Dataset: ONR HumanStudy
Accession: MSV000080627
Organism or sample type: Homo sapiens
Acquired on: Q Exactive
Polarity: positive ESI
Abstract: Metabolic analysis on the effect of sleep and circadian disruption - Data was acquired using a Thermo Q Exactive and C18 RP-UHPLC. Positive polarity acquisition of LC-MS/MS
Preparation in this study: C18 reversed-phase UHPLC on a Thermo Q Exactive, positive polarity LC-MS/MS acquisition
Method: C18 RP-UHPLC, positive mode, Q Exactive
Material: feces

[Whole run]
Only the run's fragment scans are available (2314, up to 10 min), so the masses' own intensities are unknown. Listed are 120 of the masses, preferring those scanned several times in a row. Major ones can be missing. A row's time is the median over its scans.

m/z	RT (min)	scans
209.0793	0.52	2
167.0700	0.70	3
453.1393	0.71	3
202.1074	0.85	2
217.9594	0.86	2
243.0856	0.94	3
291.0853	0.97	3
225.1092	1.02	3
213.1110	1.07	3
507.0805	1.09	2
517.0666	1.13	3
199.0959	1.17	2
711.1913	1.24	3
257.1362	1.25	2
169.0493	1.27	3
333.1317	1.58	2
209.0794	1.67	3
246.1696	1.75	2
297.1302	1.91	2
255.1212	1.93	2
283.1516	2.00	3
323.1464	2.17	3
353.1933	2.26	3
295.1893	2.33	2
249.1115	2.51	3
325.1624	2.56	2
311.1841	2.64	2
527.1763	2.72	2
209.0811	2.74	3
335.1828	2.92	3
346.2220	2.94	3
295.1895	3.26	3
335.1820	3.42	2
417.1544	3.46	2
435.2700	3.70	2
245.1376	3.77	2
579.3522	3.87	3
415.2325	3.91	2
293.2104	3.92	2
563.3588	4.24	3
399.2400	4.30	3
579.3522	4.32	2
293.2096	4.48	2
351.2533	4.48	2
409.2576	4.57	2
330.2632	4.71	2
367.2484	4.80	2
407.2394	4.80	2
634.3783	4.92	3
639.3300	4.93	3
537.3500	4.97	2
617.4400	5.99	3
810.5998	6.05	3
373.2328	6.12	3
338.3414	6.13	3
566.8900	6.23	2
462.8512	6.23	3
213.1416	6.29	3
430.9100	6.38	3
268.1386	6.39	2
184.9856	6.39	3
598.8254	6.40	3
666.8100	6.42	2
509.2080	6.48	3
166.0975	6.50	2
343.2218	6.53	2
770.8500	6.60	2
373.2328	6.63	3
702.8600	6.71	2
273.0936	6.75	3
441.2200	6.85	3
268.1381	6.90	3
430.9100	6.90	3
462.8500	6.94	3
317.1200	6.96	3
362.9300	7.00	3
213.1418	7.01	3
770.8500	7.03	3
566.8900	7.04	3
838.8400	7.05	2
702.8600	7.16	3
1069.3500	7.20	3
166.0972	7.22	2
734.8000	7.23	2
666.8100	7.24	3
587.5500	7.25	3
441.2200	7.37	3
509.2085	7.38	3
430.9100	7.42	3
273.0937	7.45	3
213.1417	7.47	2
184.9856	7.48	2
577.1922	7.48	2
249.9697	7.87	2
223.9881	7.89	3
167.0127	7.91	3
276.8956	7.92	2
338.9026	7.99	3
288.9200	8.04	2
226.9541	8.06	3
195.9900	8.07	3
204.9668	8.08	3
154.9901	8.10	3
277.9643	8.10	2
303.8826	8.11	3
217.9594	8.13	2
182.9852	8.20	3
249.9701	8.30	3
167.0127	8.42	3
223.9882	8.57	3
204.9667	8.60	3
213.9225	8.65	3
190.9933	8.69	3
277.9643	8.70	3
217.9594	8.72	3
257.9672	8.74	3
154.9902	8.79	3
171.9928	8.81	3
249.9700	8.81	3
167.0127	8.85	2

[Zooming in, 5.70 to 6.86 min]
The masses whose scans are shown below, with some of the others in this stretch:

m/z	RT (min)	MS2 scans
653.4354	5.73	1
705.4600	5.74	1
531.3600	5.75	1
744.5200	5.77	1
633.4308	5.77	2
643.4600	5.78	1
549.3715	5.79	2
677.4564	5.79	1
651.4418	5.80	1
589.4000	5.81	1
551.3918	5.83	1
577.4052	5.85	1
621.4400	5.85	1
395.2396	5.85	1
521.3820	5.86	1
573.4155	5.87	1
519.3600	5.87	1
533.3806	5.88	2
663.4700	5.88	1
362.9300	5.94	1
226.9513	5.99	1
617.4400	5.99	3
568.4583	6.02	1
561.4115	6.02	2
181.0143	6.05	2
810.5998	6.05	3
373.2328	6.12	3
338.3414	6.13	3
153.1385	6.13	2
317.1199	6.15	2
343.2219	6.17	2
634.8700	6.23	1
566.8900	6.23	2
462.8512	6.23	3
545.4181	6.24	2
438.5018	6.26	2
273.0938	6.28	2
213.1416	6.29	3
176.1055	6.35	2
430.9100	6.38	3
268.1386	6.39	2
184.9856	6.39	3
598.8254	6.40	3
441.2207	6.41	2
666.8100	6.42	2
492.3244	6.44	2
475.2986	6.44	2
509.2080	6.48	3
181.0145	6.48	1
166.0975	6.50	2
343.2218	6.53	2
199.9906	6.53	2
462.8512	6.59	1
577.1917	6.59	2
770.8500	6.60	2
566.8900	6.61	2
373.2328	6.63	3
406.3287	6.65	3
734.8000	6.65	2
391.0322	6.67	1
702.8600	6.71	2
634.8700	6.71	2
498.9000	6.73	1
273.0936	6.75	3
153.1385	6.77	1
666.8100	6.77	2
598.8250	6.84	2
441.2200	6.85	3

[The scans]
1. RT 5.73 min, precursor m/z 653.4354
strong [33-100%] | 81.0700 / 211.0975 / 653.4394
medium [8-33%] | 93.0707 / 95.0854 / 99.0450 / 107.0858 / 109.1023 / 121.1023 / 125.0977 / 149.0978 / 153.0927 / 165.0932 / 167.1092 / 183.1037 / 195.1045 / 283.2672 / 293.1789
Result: Low-mass fragments fit 121.1023 C9H13+, 109.1023 C8H13+, 107.0858 C8H11+, 99.0450 C5H7O2+, 95.0854 C7H11+, 93.0707 C7H9+, 81.0700 C6H9+.

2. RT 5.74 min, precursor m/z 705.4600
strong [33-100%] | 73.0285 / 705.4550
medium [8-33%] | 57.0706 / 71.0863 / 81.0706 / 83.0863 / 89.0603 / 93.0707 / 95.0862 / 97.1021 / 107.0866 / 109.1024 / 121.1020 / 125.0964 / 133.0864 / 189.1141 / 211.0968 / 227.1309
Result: Tentative composition C38H66NaO10+. Another ion of the same compound would help confirm this. (p = 0.59).
Peak assignments: 705.4550: C38H66NaO10+ precursor | 211.0968: C11H15O4+ | 121.1020: C9H13+ | 107.0866: C8H11+ | 97.1021: C7H13+ | 95.0862: C7H11+ | 93.0707: C7H9+ | 83.0863: C6H11+ | 81.0706: C6H9+ | 73.0285: C3H5O2+ | 71.0863: C5H11+ | 57.0706: C4H9+

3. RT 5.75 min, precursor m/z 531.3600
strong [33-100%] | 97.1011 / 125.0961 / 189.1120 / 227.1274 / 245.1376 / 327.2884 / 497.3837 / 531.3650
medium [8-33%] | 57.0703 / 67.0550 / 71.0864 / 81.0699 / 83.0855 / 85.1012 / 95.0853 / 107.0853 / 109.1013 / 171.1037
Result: Low-mass fragments fit 109.1013 C8H13+, 107.0853 C8H11+, 97.1011 C7H13+, 95.0853 C7H11+, 85.1012 C6H13+, 83.0855 C6H11+, 81.0699 C6H9+, 71.0864 C5H11+, 67.0550 C5H7+, 57.0703 C4H9+.

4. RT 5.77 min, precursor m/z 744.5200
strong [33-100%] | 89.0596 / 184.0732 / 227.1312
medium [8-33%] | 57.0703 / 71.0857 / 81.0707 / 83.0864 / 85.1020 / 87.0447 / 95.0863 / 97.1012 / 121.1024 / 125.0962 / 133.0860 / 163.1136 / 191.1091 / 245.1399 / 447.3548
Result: Low-mass fragments fit 97.1012 C7H13+, 95.0863 C7H11+, 89.0596 C4H9O2+, 87.0447 C4H7O2+, 85.1020 C6H13+, 83.0864 C6H11+, 81.0707 C6H9+, 71.0857 C5H11+, 57.0703 C4H9+. Often a marker: 89.0596 (polyethylene glycol unit); isomers are possible.

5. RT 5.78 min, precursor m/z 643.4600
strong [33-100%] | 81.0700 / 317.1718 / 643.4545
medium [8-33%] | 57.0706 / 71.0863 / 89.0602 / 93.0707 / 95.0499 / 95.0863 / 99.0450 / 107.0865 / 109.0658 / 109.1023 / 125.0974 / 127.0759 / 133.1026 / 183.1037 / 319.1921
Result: Low-mass fragments fit 127.0759 C7H11O2+, 109.1023 C8H13+, 109.0658 C7H9O+, 107.0865 C8H11+, 99.0450 C5H7O2+, 95.0863 C7H11+, 95.0499 C6H7O+, 93.0707 C7H9+, 89.0602 C4H9O2+, 81.0700 C6H9+, 71.0863 C5H11+, 57.0706 C4H9+. Often a marker: 89.0602 (polyethylene glycol unit); isomers are possible.

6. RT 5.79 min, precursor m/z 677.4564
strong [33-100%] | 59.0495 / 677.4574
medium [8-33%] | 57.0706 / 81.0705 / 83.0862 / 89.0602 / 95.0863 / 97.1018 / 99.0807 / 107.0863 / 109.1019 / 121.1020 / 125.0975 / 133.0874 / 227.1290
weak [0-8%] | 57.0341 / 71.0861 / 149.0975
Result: Low-mass fragments fit 121.1020 C9H13+, 109.1019 C8H13+, 107.0863 C8H11+, 97.1018 C7H13+, 95.0863 C7H11+, 89.0602 C4H9O2+, 83.0862 C6H11+, 81.0705 C6H9+, 71.0861 C5H11+, 59.0495 C3H7O+, 57.0706 C4H9+, 57.0341 C3H5O+. Often a marker: 89.0602 (polyethylene glycol unit); isomers are possible.

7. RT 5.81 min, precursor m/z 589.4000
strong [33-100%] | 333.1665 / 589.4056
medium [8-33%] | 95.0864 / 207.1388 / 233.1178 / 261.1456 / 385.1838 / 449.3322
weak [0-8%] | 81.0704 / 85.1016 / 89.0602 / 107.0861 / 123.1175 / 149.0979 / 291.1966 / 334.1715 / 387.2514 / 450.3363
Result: Low-mass fragments fit 123.1175 C9H15+, 107.0861 C8H11+, 95.0864 C7H11+, 89.0602 C4H9O2+, 85.1016 C6H13+, 81.0704 C6H9+.

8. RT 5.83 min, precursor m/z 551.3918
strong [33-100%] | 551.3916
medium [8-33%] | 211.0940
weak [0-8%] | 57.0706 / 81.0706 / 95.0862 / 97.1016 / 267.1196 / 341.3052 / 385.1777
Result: Tentative composition C30H56NaO7+.
Peak assignments: 551.3916: C30H56NaO7+ precursor | 341.3052: C21H41O3+ | 267.1196: C12H20NaO5+ | 211.0940: C9H16NaO4+ | 97.1016: C7H13+ | 95.0862: C7H11+ | 81.0706: C6H9+ | 57.0706: C4H9+

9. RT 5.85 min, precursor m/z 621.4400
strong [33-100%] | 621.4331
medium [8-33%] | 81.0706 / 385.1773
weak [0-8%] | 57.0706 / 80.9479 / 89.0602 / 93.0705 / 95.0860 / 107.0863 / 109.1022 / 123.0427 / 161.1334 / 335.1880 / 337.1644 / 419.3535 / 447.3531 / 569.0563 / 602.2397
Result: Low-mass fragments fit 161.1334 C12H17+, 109.1022 C8H13+, 107.0863 C8H11+, 95.0860 C7H11+, 93.0705 C7H9+, 89.0602 C4H9O2+, 81.0706 C6H9+, 57.0706 C4H9+. Often a marker: 89.0602 (polyethylene glycol unit); isomers are possible.

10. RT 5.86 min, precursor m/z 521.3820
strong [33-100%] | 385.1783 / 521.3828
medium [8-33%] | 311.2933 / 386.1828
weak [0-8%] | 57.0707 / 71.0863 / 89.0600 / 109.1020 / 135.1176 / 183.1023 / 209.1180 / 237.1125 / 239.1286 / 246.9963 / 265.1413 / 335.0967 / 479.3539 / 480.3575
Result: Low-mass fragments fit 135.1176 C10H15+, 109.1020 C8H13+, 71.0863 C5H11+, 57.0707 C4H9+.

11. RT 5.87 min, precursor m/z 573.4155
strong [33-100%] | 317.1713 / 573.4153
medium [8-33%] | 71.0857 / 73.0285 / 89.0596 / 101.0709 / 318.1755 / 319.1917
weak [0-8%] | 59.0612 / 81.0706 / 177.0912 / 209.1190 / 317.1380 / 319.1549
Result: Likely formula C33H58O6 ([M+Na]+, ion C33H58NaO6+). (p = 0.89).
Peak assignments: 573.4153: C33H58NaO6+ precursor | 319.1917: C19H27O4+ | 317.1713: C17H26NaO4+ | 317.1380: C16H22NaO5+ | 177.0912: C11H13O2+ | 81.0706: C6H9+ | 73.0285: C3H5O2+ | 71.0857: C5H11+

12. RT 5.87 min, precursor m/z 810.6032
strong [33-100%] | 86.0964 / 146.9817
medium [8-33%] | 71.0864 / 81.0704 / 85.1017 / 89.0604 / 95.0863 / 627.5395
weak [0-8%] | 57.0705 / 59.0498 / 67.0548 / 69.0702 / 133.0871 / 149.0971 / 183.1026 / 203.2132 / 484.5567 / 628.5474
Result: Low-mass fragments fit 149.0971 C10H13O+, 95.0863 C7H11+, 89.0604 C4H9O2+, 86.0964 C5H12N+, 85.1017 C6H13+, 81.0704 C6H9+, 71.0864 C5H11+, 69.0702 C5H9+, 59.0498 C3H7O+, 57.0705 C4H9+. Often a marker: 89.0604 (polyethylene glycol unit), 86.0964 (leucine or isoleucine immonium); isomers are possible.

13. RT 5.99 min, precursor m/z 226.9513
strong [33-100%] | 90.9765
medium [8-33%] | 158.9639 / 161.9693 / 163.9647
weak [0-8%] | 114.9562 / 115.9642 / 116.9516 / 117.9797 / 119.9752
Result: Reads as salt cluster ion. (p = 0.80)

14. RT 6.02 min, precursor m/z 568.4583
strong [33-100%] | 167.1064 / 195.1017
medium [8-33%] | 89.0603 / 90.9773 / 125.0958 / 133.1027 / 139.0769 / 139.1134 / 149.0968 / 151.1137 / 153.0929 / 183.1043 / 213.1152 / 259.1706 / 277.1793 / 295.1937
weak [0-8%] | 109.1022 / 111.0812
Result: Likely formula C33H58O6 ([M+NH4]+, ion C33H62NO6+). A better scan would help confirm this. (p = 0.89).
Peak assignments: 295.1937: C20H25NO+• | 277.1793: C17H25O3+ | 259.1706: C17H23O2+ | 213.1152: C14H15NO+• | 195.1017: C11H15O3+ | 183.1043: C13H13N+• | 167.1064: C10H15O2+ | 149.0968: C10H13O+ | 111.0812: C7H11O+ | 109.1022: C8H13+

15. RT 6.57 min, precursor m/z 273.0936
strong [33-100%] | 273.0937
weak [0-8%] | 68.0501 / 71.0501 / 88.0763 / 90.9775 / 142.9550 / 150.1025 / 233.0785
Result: Tentative composition C10H18NaO7+. Another ion of the same compound would help confirm this. (p = 0.52).
Peak assignments: 273.0937: C10H18NaO7+ precursor | 71.0501: C4H7O+

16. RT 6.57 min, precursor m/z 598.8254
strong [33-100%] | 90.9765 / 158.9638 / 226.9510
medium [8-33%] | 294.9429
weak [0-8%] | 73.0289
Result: Reads as inorganic or metal-containing ion. (p = 0.80)

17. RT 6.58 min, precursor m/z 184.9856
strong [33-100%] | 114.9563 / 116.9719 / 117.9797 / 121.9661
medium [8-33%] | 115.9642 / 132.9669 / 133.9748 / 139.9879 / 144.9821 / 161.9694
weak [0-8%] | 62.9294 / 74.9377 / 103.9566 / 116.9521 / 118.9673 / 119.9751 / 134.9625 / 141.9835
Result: Reads as inorganic or metal-containing ion. (p = 0.80)

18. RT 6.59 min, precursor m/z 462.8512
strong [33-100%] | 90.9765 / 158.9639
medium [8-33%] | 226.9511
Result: Probably not a sample metabolite as such: salt cluster ion, C4H8O10Cl2Na6K+. (p = 0.87)

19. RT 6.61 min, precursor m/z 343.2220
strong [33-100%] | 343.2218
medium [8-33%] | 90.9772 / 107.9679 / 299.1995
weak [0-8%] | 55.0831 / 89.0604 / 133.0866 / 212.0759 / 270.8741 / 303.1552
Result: Low-mass fragments fit 133.0866 C6H13O3+, 89.0604 C4H9O2+. Often a marker: 133.0866 (polyethylene glycol unit), 89.0604 (polyethylene glycol unit); isomers are possible.

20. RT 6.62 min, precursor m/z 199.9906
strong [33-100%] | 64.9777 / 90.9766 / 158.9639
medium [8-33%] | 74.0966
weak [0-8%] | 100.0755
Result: Reads as inorganic or metal-containing ion. (p = 0.80)

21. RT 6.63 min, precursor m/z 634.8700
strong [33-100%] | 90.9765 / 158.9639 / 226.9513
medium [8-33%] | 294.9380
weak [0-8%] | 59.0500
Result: Reads as inorganic or metal-containing ion. (p = 0.80)

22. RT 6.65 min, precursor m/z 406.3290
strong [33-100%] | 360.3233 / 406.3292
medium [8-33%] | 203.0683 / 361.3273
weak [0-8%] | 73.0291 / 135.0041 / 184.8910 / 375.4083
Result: Tentative composition C25H44NO3+. A better scan would help confirm this. (p = 0.75).
Peak assignments: 406.3292: C25H44NO3+ precursor | 360.3233: C24H42NO+ | 73.0291: C3H5O2+
Structure candidates for C25H43NO3 [M+H]+, most likely first: 2-amino-3-(4-hexadecoxyphenyl)propanoic acid, CCCCCCCCCCCCCCCCOc1ccc(CC(N)C(=O)O)cc1, p=24% | 2-(hexadecylamino)-3-(4-hydroxyphenyl)propanoic acid, CCCCCCCCCCCCCCCCNC(Cc1ccc(O)cc1)C(=O)O, p=6% | 2-(1-methyl-4-octadecanoylpyrrol-2-yl)acetic acid, CCCCCCCCCCCCCCCCCC(=O)c1cc(CC(=O)O)n(C)c1, p=3% | not listed, p=67%

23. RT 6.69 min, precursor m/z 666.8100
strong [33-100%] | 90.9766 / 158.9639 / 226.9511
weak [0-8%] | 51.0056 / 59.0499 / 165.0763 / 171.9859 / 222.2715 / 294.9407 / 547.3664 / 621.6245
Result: Reads as inorganic or metal-containing ion. (p = 0.80)

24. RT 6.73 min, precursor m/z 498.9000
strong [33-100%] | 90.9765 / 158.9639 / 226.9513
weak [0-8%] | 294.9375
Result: Reads as salt cluster ion. (p = 0.96)

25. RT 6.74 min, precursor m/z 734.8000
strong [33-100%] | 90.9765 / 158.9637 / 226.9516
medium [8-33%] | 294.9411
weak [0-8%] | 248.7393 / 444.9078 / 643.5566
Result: Probably not a sample metabolite as such: salt cluster ion, C8H4O10Cl2F12Na6K+. (p = 0.60)

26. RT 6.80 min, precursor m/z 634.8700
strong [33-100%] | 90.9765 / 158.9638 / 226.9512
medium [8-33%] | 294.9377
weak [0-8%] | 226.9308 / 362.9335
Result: Reads as inorganic or metal-containing ion. (p = 0.80)

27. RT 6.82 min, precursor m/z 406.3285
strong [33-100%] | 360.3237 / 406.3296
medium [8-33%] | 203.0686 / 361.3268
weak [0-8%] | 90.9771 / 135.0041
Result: Tentative composition C25H44NO3+. A better scan would help confirm this. (p = 0.82).
Peak assignments: 406.3296: C25H44NO3+ precursor | 360.3237: C24H42NO+
Structure candidates for C25H43NO3 [M+H]+, most likely first: 2-amino-3-(4-hexadecoxyphenyl)propanoic acid, CCCCCCCCCCCCCCCCOc1ccc(CC(N)C(=O)O)cc1, p=24% | 2-(hexadecylamino)-3-(4-hydroxyphenyl)propanoic acid, CCCCCCCCCCCCCCCCNC(Cc1ccc(O)cc1)C(=O)O, p=6% | 2-(1-methyl-4-octadecanoylpyrrol-2-yl)acetic acid, CCCCCCCCCCCCCCCCCC(=O)c1cc(CC(=O)O)n(C)c1, p=3% | not listed, p=67%

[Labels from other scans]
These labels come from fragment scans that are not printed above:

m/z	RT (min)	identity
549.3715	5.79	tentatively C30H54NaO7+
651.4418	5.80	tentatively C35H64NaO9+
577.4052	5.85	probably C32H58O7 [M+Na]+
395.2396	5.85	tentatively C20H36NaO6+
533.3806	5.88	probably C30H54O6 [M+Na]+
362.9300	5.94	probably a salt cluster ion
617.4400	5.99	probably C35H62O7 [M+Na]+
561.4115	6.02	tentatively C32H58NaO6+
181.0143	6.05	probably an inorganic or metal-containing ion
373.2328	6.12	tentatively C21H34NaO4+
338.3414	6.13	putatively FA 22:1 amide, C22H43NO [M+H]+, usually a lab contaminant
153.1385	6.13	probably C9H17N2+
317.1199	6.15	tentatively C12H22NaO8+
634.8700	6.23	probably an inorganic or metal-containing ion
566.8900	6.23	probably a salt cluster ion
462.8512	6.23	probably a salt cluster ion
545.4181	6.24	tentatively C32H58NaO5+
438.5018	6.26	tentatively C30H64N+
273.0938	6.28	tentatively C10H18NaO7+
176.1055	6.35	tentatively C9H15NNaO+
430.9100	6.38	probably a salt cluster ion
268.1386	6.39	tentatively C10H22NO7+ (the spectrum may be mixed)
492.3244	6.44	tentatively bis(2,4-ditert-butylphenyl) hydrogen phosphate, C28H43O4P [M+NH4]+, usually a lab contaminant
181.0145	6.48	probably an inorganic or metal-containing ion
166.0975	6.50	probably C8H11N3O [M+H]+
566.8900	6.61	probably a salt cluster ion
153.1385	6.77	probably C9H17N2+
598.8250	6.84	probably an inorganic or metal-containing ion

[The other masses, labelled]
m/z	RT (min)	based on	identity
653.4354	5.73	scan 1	unknown
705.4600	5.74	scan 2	tentatively C38H66NaO10+
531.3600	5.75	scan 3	unknown
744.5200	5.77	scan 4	unknown
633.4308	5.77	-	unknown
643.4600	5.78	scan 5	unknown
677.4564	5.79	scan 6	unknown
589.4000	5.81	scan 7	unknown
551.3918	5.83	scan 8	tentatively C30H56NaO7+
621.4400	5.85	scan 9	unknown
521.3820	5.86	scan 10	unknown
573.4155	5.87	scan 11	probably C33H58O6 [M+Na]+
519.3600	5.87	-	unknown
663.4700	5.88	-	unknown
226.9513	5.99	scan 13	probably a salt cluster ion
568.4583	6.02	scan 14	probably C33H58O6 [M+NH4]+
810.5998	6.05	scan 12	unknown
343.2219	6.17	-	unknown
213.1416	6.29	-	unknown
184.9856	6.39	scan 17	probably an inorganic or metal-containing ion
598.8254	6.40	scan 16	probably an inorganic or metal-containing ion
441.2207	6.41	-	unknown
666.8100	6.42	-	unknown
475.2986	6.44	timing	probably [M+H]+ of the molecule that gives 492.3244 (C28H43O4P), usually a lab contaminant
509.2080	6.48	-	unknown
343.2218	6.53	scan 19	unknown
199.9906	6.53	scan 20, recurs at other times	probably an inorganic or metal-containing ion (perhaps background, or a peak's tail)
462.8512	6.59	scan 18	probably a salt cluster ion
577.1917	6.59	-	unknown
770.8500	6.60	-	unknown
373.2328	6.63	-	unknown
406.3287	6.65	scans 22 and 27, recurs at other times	tentatively C25H44NO3+ (perhaps background, or a peak's tail)
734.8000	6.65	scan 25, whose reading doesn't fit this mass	unknown
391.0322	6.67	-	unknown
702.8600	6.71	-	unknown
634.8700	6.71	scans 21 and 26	probably an inorganic or metal-containing ion
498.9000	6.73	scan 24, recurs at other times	probably a salt cluster ion (perhaps background, or a peak's tail)
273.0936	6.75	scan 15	tentatively C10H18NaO7+
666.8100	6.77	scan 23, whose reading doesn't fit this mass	unknown
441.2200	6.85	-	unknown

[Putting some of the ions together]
- At 6.44 min, 2 masses probably come from one molecule, tentatively bis(2,4-ditert-butylphenyl) hydrogen phosphate (C28H43O4P), usually a lab contaminant: 492.3244 [M+NH4]+ and 475.2986 [M+H]+.